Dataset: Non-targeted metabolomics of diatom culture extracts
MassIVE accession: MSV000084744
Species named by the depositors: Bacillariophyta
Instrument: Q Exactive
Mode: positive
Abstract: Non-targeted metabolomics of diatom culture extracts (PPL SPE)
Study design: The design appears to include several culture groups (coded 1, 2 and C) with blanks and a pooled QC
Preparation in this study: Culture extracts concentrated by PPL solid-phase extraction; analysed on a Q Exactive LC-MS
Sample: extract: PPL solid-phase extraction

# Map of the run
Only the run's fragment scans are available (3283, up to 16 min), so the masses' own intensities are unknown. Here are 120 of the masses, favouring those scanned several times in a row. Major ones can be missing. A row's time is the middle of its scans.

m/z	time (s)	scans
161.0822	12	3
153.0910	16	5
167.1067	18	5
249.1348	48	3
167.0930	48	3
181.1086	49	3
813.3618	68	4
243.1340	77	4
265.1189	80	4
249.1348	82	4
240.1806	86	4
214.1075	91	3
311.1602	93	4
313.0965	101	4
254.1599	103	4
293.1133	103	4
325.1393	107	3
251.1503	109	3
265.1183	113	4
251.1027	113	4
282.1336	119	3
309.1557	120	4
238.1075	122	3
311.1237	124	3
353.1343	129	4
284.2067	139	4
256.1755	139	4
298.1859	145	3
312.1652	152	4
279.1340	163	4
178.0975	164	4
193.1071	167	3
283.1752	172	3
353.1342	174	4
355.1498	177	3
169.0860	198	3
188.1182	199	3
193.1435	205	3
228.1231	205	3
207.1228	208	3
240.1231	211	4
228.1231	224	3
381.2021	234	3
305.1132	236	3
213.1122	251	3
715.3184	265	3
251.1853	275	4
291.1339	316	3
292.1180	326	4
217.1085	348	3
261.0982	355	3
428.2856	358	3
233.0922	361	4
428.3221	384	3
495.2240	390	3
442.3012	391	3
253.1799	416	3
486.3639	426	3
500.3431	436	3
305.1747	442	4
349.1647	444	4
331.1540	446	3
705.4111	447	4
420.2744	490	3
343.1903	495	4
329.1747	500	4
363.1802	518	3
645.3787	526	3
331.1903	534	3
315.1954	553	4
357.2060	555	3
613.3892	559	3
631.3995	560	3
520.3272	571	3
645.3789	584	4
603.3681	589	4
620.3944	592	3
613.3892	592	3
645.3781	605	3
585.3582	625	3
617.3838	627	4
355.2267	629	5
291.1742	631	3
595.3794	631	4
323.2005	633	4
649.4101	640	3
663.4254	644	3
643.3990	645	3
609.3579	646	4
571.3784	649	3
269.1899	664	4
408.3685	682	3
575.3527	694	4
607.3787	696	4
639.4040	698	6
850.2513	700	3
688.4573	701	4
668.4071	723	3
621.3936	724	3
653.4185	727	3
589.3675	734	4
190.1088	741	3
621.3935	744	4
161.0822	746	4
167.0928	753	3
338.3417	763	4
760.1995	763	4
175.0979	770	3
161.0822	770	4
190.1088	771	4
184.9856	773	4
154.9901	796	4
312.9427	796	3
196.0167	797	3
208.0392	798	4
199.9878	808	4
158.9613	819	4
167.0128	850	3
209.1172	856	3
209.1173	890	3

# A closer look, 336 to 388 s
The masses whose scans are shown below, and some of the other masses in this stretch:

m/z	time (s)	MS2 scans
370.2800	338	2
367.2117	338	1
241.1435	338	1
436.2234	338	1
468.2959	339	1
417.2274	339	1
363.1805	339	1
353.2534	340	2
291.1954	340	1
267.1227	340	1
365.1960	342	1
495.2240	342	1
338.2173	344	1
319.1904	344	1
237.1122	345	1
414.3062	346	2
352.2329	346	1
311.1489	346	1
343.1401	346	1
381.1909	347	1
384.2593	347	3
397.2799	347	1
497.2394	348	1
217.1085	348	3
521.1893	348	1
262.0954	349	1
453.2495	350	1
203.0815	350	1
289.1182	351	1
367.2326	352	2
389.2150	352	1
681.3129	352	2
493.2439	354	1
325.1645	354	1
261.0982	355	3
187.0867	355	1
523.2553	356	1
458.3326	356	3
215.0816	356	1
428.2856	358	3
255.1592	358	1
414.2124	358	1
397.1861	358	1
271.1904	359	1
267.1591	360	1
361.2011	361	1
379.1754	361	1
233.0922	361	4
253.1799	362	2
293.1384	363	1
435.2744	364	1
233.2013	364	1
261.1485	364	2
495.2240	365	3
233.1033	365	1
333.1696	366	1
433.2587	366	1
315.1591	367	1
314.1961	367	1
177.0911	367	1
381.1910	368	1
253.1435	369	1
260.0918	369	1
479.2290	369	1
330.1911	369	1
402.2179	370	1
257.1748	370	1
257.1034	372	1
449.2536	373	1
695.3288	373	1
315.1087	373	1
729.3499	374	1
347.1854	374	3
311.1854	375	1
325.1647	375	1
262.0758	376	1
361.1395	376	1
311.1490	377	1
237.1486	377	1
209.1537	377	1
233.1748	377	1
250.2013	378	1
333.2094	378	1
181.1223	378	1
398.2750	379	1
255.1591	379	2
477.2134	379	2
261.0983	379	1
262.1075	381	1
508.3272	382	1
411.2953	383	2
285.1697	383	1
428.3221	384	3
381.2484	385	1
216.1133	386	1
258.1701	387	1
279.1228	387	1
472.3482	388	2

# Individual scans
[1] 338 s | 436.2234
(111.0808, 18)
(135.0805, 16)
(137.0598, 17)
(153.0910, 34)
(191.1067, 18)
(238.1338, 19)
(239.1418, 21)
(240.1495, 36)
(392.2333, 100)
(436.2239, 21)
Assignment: Precursor loses CO2 to 392.2333. Candidate ion formulas, none certain: C25H30N3O4+ 0.87. The first would be C25H29N3O4 as [M+H]+. Under C25H30N3O4+: fragments: 392.2333 C24H30N3O2+, 240.1495 C15H18N3+, 238.1338 C15H16N3+, 191.1067 C12H15O2+, 153.0910 C9H13O2+, 137.0598 C8H9O2+, 111.0808 C7H11O+.

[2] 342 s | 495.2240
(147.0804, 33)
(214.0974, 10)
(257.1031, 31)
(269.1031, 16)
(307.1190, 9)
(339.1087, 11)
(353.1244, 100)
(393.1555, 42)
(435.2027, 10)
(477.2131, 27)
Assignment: C26H31N4O6+; most likely C26H30N4O6 as [M+H]+. No structure assigned. Confidence 0.85.
Fragment ions:
  477.2131 = C26H29N4O5+ loss of H2O
  435.2027 = C24H27N4O4+ loss of C2H4O2
  393.1555 = C21H21N4O4+ loss of C5H10O2
  353.1244 = C18H17N4O4+ loss of C8H14O2
  339.1087 = C17H15N4O4+ loss of C9H16O2
  307.1190 = C17H15N4O2+ loss of C9H16O4
  214.0974 = C12H12N3O+
  147.0804 = C10H11O+

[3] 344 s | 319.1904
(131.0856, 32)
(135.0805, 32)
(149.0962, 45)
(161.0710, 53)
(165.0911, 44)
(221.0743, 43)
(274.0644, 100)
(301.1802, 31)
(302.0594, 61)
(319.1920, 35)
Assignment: Best ion formula, uncertain: C19H27O4+. Confidence 0.81.
Fragment ions:
  319.1920 = C19H27O4+ (precursor)
  301.1802 = C19H25O3+ loss of H2O
  165.0911 = C10H13O2+ loss of C9H14O2
  131.0856 = C10H11+ loss of C9H16O4

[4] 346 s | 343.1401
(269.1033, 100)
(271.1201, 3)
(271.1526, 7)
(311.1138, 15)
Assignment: Precursor loses CH4O to 311.1138. Candidate ion formulas, none certain: C17H19N4O4+ 0.70. The first would be C17H18N4O4 as [M+H]+. Under C17H19N4O4+: fragment formulas: 311.1138 C16H15N4O3+, 269.1033 C14H13N4O2+.

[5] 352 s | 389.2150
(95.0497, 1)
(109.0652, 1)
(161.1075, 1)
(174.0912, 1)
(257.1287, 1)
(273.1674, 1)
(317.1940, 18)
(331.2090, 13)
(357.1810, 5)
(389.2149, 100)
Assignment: C17H34NaO8+; most likely C17H34O8 as [M+Na]+. No structure assigned. Confidence 0.85.
Ranked candidates for C17H34O8 [M+Na]+:
  CCCCOCCOCCOCCOCCOCCOCCC(=O)O 0.23
  CC(O)COC(C)COC(C)COC(C)COC(C)COCC(=O)O (in silico) 0.07
  something else 0.70
Fragment ions:
  389.2149 = C17H34NaO8+ (precursor)
  331.2090 = C15H32NaO6+ loss of C2H2O2
  317.1940 = C14H30NaO6+ loss of C3H4O2
  273.1674 = C12H26NaO5+ loss of C5H8O3
  109.0652 = C7H9O+
  95.0497 = C6H7O+

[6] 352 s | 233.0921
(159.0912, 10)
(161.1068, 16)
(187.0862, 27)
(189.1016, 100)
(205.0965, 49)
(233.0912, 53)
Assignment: C12H13N2O3+; most likely C12H12N2O3 as [M+H]+. No structure assigned. Confidence 0.88.
Ranked candidates for C12H12N2O3 [M+H]+:
  4,6,7-trimethyl-3-oxoquinoxaline-2-carboxylic acid, Cc1cc2nc(C(=O)O)c(=O)n(C)c2cc1C 0.15
  2-(6,7-dimethyl-3-oxo-4H-quinoxalin-2-yl)acetic acid, Cc1cc2nc(CC(=O)O)c(=O)[nH]c2cc1C 0.07
  something else 0.78
Fragment ions:
  233.0912 = C12H13N2O3+ (precursor)
  205.0965 = C11H13N2O2+ loss of CO
  189.1016 = C11H13N2O+ loss of CO2
  187.0862 = C11H11N2O+ loss of CH2O2
  161.1068 = C10H13N2+ loss of C2O3
  159.0912 = C10H11N2+ loss of C2H2O3

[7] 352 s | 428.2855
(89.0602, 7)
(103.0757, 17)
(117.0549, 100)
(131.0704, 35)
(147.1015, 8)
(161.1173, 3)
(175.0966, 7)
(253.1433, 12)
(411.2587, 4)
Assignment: C19H42NO9+; most likely C19H38O9 as [M+NH4]+. No structure assigned. Confidence 0.82.
Ranked candidates for C19H38O9 [M+NH4]+:
  COC(=O)CCOCCOCCOCCOCCOCCOCCOC(C)C 0.17
  CCOCCOCCOCCOCCOCCOCCOCCC(=O)OCC 0.14
  something else 0.69
Fragment ions:
  175.0966 = C8H15O4+
  147.1015 = C7H15O3+
  131.0704 = C6H11O3+
  117.0549 = C5H9O3+
  103.0757 = C5H11O2+
  89.0602 = C4H9O2+

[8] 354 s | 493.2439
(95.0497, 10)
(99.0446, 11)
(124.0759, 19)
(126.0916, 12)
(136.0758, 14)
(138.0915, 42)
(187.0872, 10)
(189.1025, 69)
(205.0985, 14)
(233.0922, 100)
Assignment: Fragments with one fitting formula: 138.0915 C8H12NO+, 136.0758 C8H10NO+, 126.0916 C7H12NO+, 124.0759 C7H10NO+, 99.0446 C5H7O2+, 95.0497 C6H7O+.

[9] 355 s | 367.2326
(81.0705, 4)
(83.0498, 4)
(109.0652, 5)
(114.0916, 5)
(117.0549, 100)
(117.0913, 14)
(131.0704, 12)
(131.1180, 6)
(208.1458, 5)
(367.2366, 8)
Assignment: Elutes with scan 5, and together they fit one molecule, C17H34O8, as [M+Na]+ there and [M+H]+ here. The ion is then C17H35O8+.
Fragment ions:
  367.2366 = C17H35O8+ (precursor)
  131.0704 = C6H11O3+
  117.0913 = C6H13O2+
  117.0549 = C5H9O3+
  109.0652 = C7H9O+
  83.0498 = C5H7O+
  81.0705 = C6H9+

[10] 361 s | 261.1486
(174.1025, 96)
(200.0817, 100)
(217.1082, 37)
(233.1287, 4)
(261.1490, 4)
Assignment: The ion is C16H21O3+. This ion alone may not settle the call.

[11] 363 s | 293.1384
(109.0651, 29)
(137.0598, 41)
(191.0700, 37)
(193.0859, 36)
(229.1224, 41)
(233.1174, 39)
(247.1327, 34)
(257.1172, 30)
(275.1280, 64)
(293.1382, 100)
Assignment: The ion is C16H21O5+. Confidence 1.00.
Fragment ions:
  293.1382 = C16H21O5+ (precursor)
  275.1280 = C16H19O4+ loss of H2O
  257.1172 = C16H17O3+ loss of 2 H2O
  247.1327 = C15H19O3+ loss of CH2O2
  233.1174 = C14H17O3+ loss of C2H4O2
  229.1224 = C15H17O2+ loss of CH2O2 + H2O
  193.0859 = C11H13O3+ loss of C5H8O2
  191.0700 = C11H11O3+ loss of C5H10O2
  137.0598 = C8H9O2+ loss of C8H12O3
  109.0651 = C7H9O+ loss of C9H12O4

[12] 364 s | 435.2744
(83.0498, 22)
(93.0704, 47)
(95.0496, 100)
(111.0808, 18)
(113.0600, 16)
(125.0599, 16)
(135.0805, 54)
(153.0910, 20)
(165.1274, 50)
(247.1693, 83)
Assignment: The ion is C25H39O6+. Confidence 0.97.
Fragment ions:
  247.1693 = C16H23O2+ loss of C9H16O4
  165.1274 = C11H17O+
  153.0910 = C9H13O2+
  125.0599 = C7H9O2+
  113.0600 = C6H9O2+
  111.0808 = C7H11O+
  95.0496 = C6H7O+
  93.0704 = C7H9+
  83.0498 = C5H7O+

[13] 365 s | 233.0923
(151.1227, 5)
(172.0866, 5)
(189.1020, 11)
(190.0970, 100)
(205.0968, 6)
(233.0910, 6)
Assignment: The ion is C12H13N2O3+. A better scan would help confirm this. Some main peaks are unassigned, so the spectrum may be mixed.

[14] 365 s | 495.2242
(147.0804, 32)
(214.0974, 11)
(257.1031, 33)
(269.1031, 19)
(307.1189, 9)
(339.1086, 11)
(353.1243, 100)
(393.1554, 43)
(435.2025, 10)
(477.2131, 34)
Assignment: C26H31N4O6+; most likely C26H30N4O6 as [M+H]+. No structure assigned. Confidence 0.85.
Fragment ions:
  477.2131 = C26H29N4O5+ loss of H2O
  435.2025 = C24H27N4O4+ loss of C2H4O2
  393.1554 = C21H21N4O4+ loss of C5H10O2
  353.1243 = C18H17N4O4+ loss of C8H14O2
  339.1086 = C17H15N4O4+ loss of C9H16O2
  307.1189 = C17H15N4O2+ loss of C9H16O4
  214.0974 = C12H12N3O+
  147.0804 = C10H11O+

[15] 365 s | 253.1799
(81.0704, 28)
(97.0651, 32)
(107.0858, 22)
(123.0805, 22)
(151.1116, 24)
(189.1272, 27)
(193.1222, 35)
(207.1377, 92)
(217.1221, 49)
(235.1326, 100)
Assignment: C15H25O3+; most likely C15H24O3 as [M+H]+. No structure assigned. Confidence 0.79.
Fragment ions:
  207.1377 = C13H19O2+ loss of C2H6O
  193.1222 = C12H17O2+ loss of C3H8O
  189.1272 = C13H17O+
  151.1116 = C10H15O+ loss of C5H10O2
  107.0858 = C8H11+ loss of C7H14O3
  97.0651 = C6H9O+ loss of C9H16O2
  81.0704 = C6H9+ loss of C9H16O3

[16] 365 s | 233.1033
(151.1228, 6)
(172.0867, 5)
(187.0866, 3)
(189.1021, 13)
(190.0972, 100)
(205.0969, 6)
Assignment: The ion is C11H13N4O2+. Confidence 0.98.
Fragment ions:
  190.0972 = C10H12N3O+ loss of HNCO
  172.0867 = C10H10N3+ loss of CH3NO2

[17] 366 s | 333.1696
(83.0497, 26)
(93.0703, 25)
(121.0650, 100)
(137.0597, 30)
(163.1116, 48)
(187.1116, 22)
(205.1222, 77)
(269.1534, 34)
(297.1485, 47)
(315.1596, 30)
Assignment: The ion is C19H25O5+. Confidence 1.00.
Fragment ions:
  315.1596 = C19H23O4+ loss of H2O
  297.1485 = C19H21O3+ loss of 2 H2O
  269.1534 = C18H21O2+ loss of CH2O2 + H2O
  205.1222 = C13H17O2+ loss of C6H8O3
  187.1116 = C13H15O+ loss of C6H10O4
  163.1116 = C11H15O+ loss of C8H10O4
  137.0597 = C8H9O2+ loss of C11H16O3
  121.0650 = C8H9O+
  93.0703 = C7H9+
  83.0497 = C5H7O+

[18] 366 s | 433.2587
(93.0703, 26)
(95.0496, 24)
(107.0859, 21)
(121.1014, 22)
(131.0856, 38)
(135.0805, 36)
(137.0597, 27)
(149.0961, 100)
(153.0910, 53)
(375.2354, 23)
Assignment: The ion is C25H37O6+. Confidence 1.00.
Fragment ions:
  153.0910 = C9H13O2+
  137.0597 = C8H9O2+
  131.0856 = C10H11+
  107.0859 = C8H11+
  95.0496 = C6H7O+
  93.0703 = C7H9+

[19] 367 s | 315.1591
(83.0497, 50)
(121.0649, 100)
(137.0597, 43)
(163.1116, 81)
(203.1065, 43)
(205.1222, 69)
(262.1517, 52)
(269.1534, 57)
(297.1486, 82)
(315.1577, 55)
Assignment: The ion is C19H23O4+. Confidence 1.00.
Fragment ions:
  315.1577 = C19H23O4+ (precursor)
  297.1486 = C19H21O3+ loss of H2O
  269.1534 = C18H21O2+ loss of CH2O2
  205.1222 = C13H17O2+ loss of C6H6O2
  203.1065 = C13H15O2+ loss of C6H8O2
  163.1116 = C11H15O+ loss of C8H8O3
  137.0597 = C8H9O2+ loss of C11H14O2
  121.0649 = C8H9O+ loss of C11H14O3
  83.0497 = C5H7O+

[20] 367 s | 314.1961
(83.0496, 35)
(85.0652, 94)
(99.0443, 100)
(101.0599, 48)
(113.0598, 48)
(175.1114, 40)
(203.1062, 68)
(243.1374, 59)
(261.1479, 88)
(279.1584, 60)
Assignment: C16H28NO5+; most likely C16H24O5 as [M+NH4]+. No structure assigned. Confidence 0.99.
Fragment ions:
  279.1584 = C16H23O4+ loss of H2O + NH3
  261.1479 = C16H21O3+ loss of 2 H2O + NH3
  243.1374 = C16H19O2+
  203.1062 = C13H15O2+
  113.0598 = C6H9O2+
  101.0599 = C5H9O2+
  99.0443 = C5H7O2+
  85.0652 = C5H9O+
  83.0496 = C5H7O+

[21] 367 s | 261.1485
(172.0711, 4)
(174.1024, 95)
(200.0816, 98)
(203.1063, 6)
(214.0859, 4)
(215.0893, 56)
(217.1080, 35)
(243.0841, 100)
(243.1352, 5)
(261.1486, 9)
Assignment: Best ion formula, uncertain: C16H21O3+. The call may need more than this one scan.

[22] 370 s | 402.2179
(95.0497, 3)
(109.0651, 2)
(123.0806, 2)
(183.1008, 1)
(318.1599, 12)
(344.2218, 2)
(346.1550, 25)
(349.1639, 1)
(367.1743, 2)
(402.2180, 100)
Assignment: Precursor loses C4H8 to 346.1550. Candidate ion formulas, none certain: C25H28N3O2+ 0.60. The first would be C25H27N3O2 as [M+H]+. Under C25H28N3O2+: fragment formulas: 346.1550 C21H20N3O2+, 318.1599 C20H20N3O+, 109.0651 C7H9O+, 95.0497 C6H7O+.

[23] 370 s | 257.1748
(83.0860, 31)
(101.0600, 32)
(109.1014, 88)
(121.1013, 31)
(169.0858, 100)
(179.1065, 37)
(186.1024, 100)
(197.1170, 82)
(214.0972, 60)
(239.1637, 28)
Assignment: C14H25O4+; most likely C14H24O4 as [M+H]+. No structure assigned. Confidence 0.90.
Fragment ions:
  239.1637 = C14H23O3+ loss of H2O
  197.1170 = C11H17O3+ loss of C3H8O
  179.1065 = C11H15O2+
  169.0858 = C9H13O3+ loss of C5H12O
  109.1014 = C8H13+ loss of C6H12O4
  101.0600 = C5H9O2+ loss of C9H16O2
  83.0860 = C6H11+ loss of C8H14O4

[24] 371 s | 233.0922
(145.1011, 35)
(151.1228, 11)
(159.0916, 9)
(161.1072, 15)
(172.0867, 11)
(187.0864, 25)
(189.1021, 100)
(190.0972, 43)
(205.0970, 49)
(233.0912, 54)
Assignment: C12H13N2O3+; most likely C12H12N2O3 as [M+H]+. No structure assigned. Confidence 0.84.
Ranked candidates for C12H12N2O3 [M+H]+:
  4,6,7-trimethyl-3-oxoquinoxaline-2-carboxylic acid, Cc1cc2nc(C(=O)O)c(=O)n(C)c2cc1C 0.14
  2-(6,7-dimethyl-3-oxo-4H-quinoxalin-2-yl)acetic acid, Cc1cc2nc(CC(=O)O)c(=O)[nH]c2cc1C 0.07
  something else 0.79
Fragment ions:
  233.0912 = C12H13N2O3+ (precursor)
  205.0970 = C11H13N2O2+ loss of CO
  189.1021 = C11H13N2O+ loss of CO2
  187.0864 = C11H11N2O+ loss of CH2O2
  161.1072 = C10H13N2+ loss of C2O3
  159.0916 = C10H11N2+ loss of C2H2O3

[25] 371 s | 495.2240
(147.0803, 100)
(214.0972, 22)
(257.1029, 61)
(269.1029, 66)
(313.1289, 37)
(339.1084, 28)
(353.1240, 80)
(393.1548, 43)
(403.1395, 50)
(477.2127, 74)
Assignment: C26H31N4O6+; most likely C26H30N4O6 as [M+H]+. No structure assigned. Confidence 0.85.
Fragment ions:
  477.2127 = C26H29N4O5+ loss of H2O
  353.1240 = C18H17N4O4+ loss of C8H14O2
  339.1084 = C17H15N4O4+ loss of C9H16O2
  313.1289 = C16H17N4O3+ loss of C10H14O3
  214.0972 = C12H12N3O+
  147.0803 = C10H11O+

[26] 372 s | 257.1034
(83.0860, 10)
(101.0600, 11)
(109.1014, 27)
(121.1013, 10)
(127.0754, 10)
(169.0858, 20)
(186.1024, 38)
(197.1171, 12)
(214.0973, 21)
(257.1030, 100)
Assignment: The ion is C13H13N4O2+. May be an in-source fragment.

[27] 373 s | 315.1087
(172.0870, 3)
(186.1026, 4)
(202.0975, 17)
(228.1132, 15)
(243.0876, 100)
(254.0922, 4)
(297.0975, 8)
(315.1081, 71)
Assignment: C15H15N4O4+; most likely C15H14N4O4 as [M+H]+. No structure assigned. Confidence 0.81.
Fragment ions:
  315.1081 = C15H15N4O4+ (precursor)
  297.0975 = C15H13N4O3+ loss of H2O
  254.0922 = C14H12N3O2+ loss of CH3NO2
  243.0876 = C12H11N4O2+ loss of C3H4O2
  228.1132 = C13H14N3O+ loss of C2HNO3
  202.0975 = C11H12N3O+ loss of C4H3NO3

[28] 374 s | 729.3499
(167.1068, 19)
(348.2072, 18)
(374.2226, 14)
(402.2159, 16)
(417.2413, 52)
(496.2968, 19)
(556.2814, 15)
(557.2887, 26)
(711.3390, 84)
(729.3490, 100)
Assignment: Precursor loses H2O to 711.3390. Fragments with one fitting formula: 167.1068 C10H15O2+. Candidate ion formulas, none certain: C40H49N4O9+ 0.30.

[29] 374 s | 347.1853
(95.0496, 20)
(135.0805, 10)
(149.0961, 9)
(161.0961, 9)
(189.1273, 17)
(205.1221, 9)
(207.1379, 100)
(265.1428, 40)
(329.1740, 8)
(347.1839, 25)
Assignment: The ion is C20H27O5+. Confidence 1.00.
Fragment ions:
  347.1839 = C20H27O5+ (precursor)
  329.1740 = C20H25O4+ loss of H2O
  265.1428 = C15H21O4+ loss of C5H6O
  207.1379 = C13H19O2+ loss of C7H8O3
  205.1221 = C13H17O2+ loss of C7H10O3
  189.1273 = C13H17O+ loss of C7H10O4
  161.0961 = C11H13O+ loss of C9H14O4
  95.0496 = C6H7O+

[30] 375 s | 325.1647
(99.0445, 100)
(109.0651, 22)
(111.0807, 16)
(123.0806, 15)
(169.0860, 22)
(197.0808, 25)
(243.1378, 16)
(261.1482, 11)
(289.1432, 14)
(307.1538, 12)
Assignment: The ion is C17H25O6+. Confidence 0.98.
Ranked candidates for C17H24O6 [M+H]+:
  CC(=O)OCC(CCCC1=CC(=O)OC1)CC(=O)C=C(C)CO 0.06
  CC1CCC2C3(CCC(=O)O3)COC3OC4(C)CCC1C32OO4 0.06
  something else 0.88
Fragment ions:
  307.1538 = C17H23O5+ loss of H2O
  289.1432 = C17H21O4+ loss of 2 H2O
  261.1482 = C16H21O3+ loss of CH2O2 + H2O
  243.1378 = C16H19O2+
  197.0808 = C10H13O4+ loss of C7H12O2
  169.0860 = C9H13O3+ loss of C8H12O3
  111.0807 = C7H11O+
  109.0651 = C7H9O+
  99.0445 = C5H7O2+

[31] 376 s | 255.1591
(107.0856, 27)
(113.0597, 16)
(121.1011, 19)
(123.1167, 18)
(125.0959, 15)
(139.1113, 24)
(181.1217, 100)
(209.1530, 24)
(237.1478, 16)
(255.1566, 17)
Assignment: C14H23O4+; most likely C14H22O4 as [M+H]+. No structure assigned. Confidence 0.86.
Fragment ions:
  255.1566 = C14H23O4+ (precursor)
  237.1478 = C14H21O3+ loss of H2O
  209.1530 = C13H21O2+ loss of CH2O2
  181.1217 = C11H17O2+ loss of C3H6O2
  139.1113 = C9H15O+ loss of C5H8O3
  125.0959 = C8H13O+ loss of C6H10O3
  123.1167 = C9H15+ loss of C5H8O4
  113.0597 = C6H9O2+ loss of C8H14O2
  107.0856 = C8H11+ loss of C6H12O4

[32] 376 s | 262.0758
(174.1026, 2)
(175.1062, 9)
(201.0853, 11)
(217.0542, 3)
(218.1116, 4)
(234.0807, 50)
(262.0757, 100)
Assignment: Best ion formula, uncertain: C11H12N5OS+. Confidence 0.68.
Fragment ions:
  262.0757 = C11H12N5OS+ (precursor)
  234.0807 = C10H12N5S+ loss of CO
  217.0542 = C10H9N4S+ loss of CH3NO
  174.1026 = C10H12N3+ loss of CN2OS

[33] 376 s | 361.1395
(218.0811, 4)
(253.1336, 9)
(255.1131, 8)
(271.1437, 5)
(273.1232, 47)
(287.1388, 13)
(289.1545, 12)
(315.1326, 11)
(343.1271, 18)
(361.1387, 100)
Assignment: The ion is C18H21N2O6+. Confidence 0.99.
Fragment ions:
  361.1387 = C18H21N2O6+ (precursor)
  289.1545 = C16H21N2O3+ loss of C2O3
  287.1388 = C16H19N2O3+ loss of C2H2O3
  273.1232 = C15H17N2O3+ loss of C3H4O3
  271.1437 = C16H19N2O2+ loss of C2H2O4
  255.1131 = C15H15N2O2+ loss of C3H6O4
  253.1336 = C16H17N2O+ loss of C2H4O5
  218.0811 = C12H12NO3+ loss of C6H9NO3

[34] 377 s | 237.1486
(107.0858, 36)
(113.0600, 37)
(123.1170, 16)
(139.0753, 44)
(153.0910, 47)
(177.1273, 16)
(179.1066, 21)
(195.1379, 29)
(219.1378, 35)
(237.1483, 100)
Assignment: Comes out with scan 31, and the two masses fit one molecule, C14H22O4, as [M+H]+ there and [M+H-H2O]+ here. So this ion is probably C14H21O3+.
Fragment ions:
  237.1483 = C14H21O3+ (precursor)
  219.1378 = C14H19O2+ loss of H2O
  195.1379 = C12H19O2+ loss of C2H2O
  179.1066 = C11H15O2+ loss of C3H6O
  177.1273 = C12H17O+ loss of C2H4O2
  153.0910 = C9H13O2+ loss of C5H8O
  139.0753 = C8H11O2+ loss of C6H10O
  123.1170 = C9H15+ loss of C5H6O3
  113.0600 = C6H9O2+ loss of C8H12O
  107.0858 = C8H11+ loss of C6H10O3

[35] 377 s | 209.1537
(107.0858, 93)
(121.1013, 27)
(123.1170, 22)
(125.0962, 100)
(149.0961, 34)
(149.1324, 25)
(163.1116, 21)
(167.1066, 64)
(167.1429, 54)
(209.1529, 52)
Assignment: The ion is C13H21O2+. Confidence 1.00.
Fragment ions:
  209.1529 = C13H21O2+ (precursor)
  167.1429 = C11H19O+ loss of C2H2O
  167.1066 = C10H15O2+ loss of C3H6
  163.1116 = C11H15O+ loss of C2H6O
  149.1324 = C11H17+ loss of C2H4O2
  125.0962 = C8H13O+ loss of C5H8O
  123.1170 = C9H15+ loss of C4H6O2
  107.0858 = C8H11+ loss of C5H10O2

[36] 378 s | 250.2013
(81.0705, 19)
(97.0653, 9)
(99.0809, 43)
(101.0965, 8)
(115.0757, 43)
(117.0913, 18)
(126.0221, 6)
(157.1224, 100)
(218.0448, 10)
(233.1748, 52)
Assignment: C12H28NO4+; most likely C12H24O4 as [M+NH4]+. No structure assigned. Confidence 0.96.
Fragment ions:
  233.1748 = C12H25O4+ loss of NH3
  157.1224 = C9H17O2+
  117.0913 = C6H13O2+ loss of C6H15NO2
  115.0757 = C6H11O2+
  101.0965 = C6H13O+ loss of C6H15NO3
  99.0809 = C6H11O+
  97.0653 = C6H9O+
  81.0705 = C6H9+

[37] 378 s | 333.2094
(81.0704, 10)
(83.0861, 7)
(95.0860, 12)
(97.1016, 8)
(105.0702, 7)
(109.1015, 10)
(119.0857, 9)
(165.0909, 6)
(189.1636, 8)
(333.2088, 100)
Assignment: Candidate ion formulas, none certain: C17H33O4S+ 0.88; C20H30ClN2+ 0.11. The first would be C17H32O4S as [M+H]+. Under C17H33O4S+: fragment formulas: 189.1636 C14H21+, 165.0909 C10H13O2+, 119.0857 C9H11+, 109.1015 C8H13+, 105.0702 C8H9+, 97.1016 C7H13+, 95.0860 C7H11+, 83.0861 C6H11+, 81.0704 C6H9+.

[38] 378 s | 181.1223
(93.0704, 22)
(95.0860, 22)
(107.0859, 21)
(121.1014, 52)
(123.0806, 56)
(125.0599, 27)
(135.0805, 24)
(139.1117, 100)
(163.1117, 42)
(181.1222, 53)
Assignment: The ion is C11H17O2+. Confidence 1.00.
Fragment ions:
  181.1222 = C11H17O2+ (precursor)
  163.1117 = C11H15O+ loss of H2O
  139.1117 = C9H15O+ loss of C2H2O
  125.0599 = C7H9O2+ loss of C4H8
  107.0859 = C8H11+ loss of C3H6O2
  95.0860 = C7H11+ loss of C4H6O2
  93.0704 = C7H9+ loss of C4H8O2

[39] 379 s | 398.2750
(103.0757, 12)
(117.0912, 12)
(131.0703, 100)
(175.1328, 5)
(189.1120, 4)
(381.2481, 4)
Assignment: C18H40NO8+; most likely C18H36O8 as [M+NH4]+. No structure assigned. Confidence 0.97.
Ranked candidates for C18H36O8 [M+NH4]+:
  CC(O)COC(C)COC(C)COC(C)COC(C)COC(C)C(=O)O (in silico) 0.14
  CC(O)COC(C)COC(C)COC(C)C(=O)OC(C)COC(C)CO 0.05
  something else 0.81
Fragment ions:
  381.2481 = C18H37O8+ loss of NH3
  189.1120 = C9H17O4+
  175.1328 = C9H19O3+
  131.0703 = C6H11O3+
  117.0912 = C6H13O2+
  103.0757 = C5H11O2+

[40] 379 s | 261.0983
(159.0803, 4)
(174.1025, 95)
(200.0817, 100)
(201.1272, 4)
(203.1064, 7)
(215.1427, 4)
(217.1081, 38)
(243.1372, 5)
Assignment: C12H13N4O3+; most likely C12H12N4O3 as [M+H]+. No structure assigned. Confidence 0.75.
Fragment ions:
  217.1081 = C11H13N4O+ loss of CO2
  200.0817 = C11H10N3O+ loss of CH3NO2
  174.1025 = C10H12N3+ loss of C2HNO3

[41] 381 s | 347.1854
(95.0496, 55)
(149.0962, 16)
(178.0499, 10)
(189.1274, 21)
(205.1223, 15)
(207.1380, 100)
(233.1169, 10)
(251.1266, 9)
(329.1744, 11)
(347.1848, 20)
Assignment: The ion is C20H27O5+. Confidence 1.00.
Fragment ions:
  347.1848 = C20H27O5+ (precursor)
  329.1744 = C20H25O4+ loss of H2O
  233.1169 = C14H17O3+ loss of C6H10O2
  207.1380 = C13H19O2+ loss of C7H8O3
  205.1223 = C13H17O2+ loss of C7H10O3
  189.1274 = C13H17O+ loss of C7H10O4
  95.0496 = C6H7O+

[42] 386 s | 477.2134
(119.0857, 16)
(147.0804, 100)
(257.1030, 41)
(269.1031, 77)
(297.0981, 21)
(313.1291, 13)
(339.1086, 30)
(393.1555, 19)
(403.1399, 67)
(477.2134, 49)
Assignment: C26H29N4O5+; most likely C26H28N4O5 as [M+H]+. No structure assigned. Confidence 0.86.
Fragment ions:
  477.2134 = C26H29N4O5+ (precursor)
  403.1399 = C22H19N4O4+ loss of C4H10O
  393.1555 = C21H21N4O4+ loss of C5H8O
  339.1086 = C17H15N4O4+ loss of C9H14O
  313.1291 = C16H17N4O3+ loss of C10H12O2
  297.0981 = C15H13N4O3+ loss of C11H16O2
  269.1031 = C14H13N4O2+
  257.1030 = C13H13N4O2+
  147.0804 = C10H11O+
  119.0857 = C9H11+

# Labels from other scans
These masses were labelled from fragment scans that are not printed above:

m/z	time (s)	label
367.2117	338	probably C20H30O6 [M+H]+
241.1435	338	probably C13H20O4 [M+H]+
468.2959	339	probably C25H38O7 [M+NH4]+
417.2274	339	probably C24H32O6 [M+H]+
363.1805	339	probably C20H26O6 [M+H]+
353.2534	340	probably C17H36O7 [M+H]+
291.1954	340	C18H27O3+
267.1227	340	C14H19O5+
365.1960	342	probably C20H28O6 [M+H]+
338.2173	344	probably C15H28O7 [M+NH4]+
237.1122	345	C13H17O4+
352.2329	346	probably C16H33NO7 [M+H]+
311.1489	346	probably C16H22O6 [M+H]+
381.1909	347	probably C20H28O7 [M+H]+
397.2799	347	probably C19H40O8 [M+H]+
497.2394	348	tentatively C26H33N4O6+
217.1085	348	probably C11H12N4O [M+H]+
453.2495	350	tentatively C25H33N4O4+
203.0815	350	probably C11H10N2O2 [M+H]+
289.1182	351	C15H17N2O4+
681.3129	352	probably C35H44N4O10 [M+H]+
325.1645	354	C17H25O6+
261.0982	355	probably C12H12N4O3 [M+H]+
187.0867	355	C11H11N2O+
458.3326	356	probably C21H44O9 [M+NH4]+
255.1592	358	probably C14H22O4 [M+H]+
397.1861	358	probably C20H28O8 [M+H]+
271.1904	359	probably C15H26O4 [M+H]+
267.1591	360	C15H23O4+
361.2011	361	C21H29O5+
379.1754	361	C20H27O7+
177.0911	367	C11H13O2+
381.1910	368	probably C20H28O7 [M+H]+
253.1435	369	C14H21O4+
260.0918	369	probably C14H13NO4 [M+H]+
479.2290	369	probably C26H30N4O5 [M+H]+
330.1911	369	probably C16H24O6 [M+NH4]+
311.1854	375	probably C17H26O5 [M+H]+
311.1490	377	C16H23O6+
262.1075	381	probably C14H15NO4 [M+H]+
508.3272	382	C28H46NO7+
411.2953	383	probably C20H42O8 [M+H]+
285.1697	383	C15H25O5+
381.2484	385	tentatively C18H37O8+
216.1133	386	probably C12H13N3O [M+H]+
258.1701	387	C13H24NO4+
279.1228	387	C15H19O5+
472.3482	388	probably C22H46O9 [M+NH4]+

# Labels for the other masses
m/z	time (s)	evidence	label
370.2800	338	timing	probably [M+NH4]+ of the molecule that gives 353.2534 (C17H36O7)
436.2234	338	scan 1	unlabelled
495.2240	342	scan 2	probably C26H30N4O6 [M+H]+
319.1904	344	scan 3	tentatively C19H27O4+
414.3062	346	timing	probably [M+NH4]+ of the molecule that gives 397.2799 (C19H40O8)
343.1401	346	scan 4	unlabelled
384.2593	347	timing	probably [M+NH4]+ of the molecule that gives 367.2326 (C17H34O8)
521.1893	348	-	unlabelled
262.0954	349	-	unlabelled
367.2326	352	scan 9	probably C17H34O8 [M+H]+
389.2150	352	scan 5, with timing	probably [M+Na]+ of the molecule that gives 367.2326 (C17H34O8)
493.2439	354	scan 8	unlabelled
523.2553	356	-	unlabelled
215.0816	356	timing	probably [M+H-H2O]+ of the molecule that gives 233.0922 (C12H12N2O3)
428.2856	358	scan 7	probably C19H38O9 [M+NH4]+
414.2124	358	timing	probably [M+NH4]+ of the molecule that gives 397.1861 (C20H28O8)
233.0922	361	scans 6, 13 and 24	probably C12H12N2O3 [M+H]+
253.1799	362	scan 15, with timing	probably [M+H-H2O]+ of the molecule that gives 271.1904 (C15H26O4)
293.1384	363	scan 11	C16H21O5+
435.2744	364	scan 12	C25H39O6+
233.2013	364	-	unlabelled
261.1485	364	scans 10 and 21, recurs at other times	probably C16H21O3+ (perhaps background, or a peak's tail)
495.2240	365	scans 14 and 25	probably C26H30N4O6 [M+H]+
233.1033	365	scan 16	C11H13N4O2+
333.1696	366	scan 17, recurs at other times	C19H25O5+ (perhaps background, or a peak's tail)
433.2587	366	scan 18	C25H37O6+
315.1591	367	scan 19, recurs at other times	C19H23O4+ (perhaps background, or a peak's tail)
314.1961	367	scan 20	probably C16H24O5 [M+NH4]+
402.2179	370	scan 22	unlabelled
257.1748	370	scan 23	probably C14H24O4 [M+H]+
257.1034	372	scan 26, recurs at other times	probably C13H13N4O2+ (perhaps background, or a peak's tail)
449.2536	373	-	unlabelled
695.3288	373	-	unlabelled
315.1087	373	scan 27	probably C15H14N4O4 [M+H]+
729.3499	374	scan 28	unlabelled
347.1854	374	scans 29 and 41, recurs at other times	C20H27O5+ (perhaps background, or a peak's tail)
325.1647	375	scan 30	C17H25O6+
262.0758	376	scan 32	tentatively C11H12N5OS+
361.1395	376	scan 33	C18H21N2O6+
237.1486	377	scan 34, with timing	probably [M+H-H2O]+ of the molecule that gives 255.1591 (C14H22O4)
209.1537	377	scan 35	C13H21O2+
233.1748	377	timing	probably [M+H]+ of the molecule that gives 250.2013 (C12H24O4)
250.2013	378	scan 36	probably C12H24O4 [M+NH4]+
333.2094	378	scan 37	unlabelled
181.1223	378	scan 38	C11H17O2+
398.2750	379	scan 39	probably C18H36O8 [M+NH4]+
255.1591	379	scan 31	probably C14H22O4 [M+H]+
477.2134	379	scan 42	probably C26H28N4O5 [M+H]+
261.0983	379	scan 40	probably C12H12N4O3 [M+H]+
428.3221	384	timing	probably [M+NH4]+ of the molecule that gives 411.2953 (C20H42O8)

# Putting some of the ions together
- At 340 s, 2 masses probably come from one molecule, C17H36O7: 353.2534 [M+H]+ and 370.2800 [M+NH4]+.
- At 347 s, 2 masses probably come from one molecule, C19H40O8: 397.2799 [M+H]+ and 414.3062 [M+NH4]+.
- At 352 s, 3 masses probably come from one molecule, C17H34O8: 367.2326 [M+H]+, 389.2150 [M+Na]+ and 384.2593 [M+NH4]+.
- At 358 s, 2 masses probably come from one molecule, C20H28O8: 397.1861 [M+H]+ and 414.2124 [M+NH4]+.
- At 359 s, 2 masses probably come from one molecule, C15H26O4: 271.1904 [M+H]+ and 253.1799 [M+H-H2O]+.
- At 361 s, 2 masses probably come from one molecule, C12H12N2O3: 233.0922 [M+H]+ and 215.0816 [M+H-H2O]+.
- At 378 s, 2 masses probably come from one molecule, C12H24O4: 250.2013 [M+NH4]+ and 233.1748 [M+H]+.
- At 379 s, 2 masses probably come from one molecule, C14H22O4: 255.1591 [M+H]+ and 237.1486 [M+H-H2O]+.
- At 383 s, 2 masses probably come from one molecule, C20H42O8: 411.2953 [M+H]+ and 428.3221 [M+NH4]+.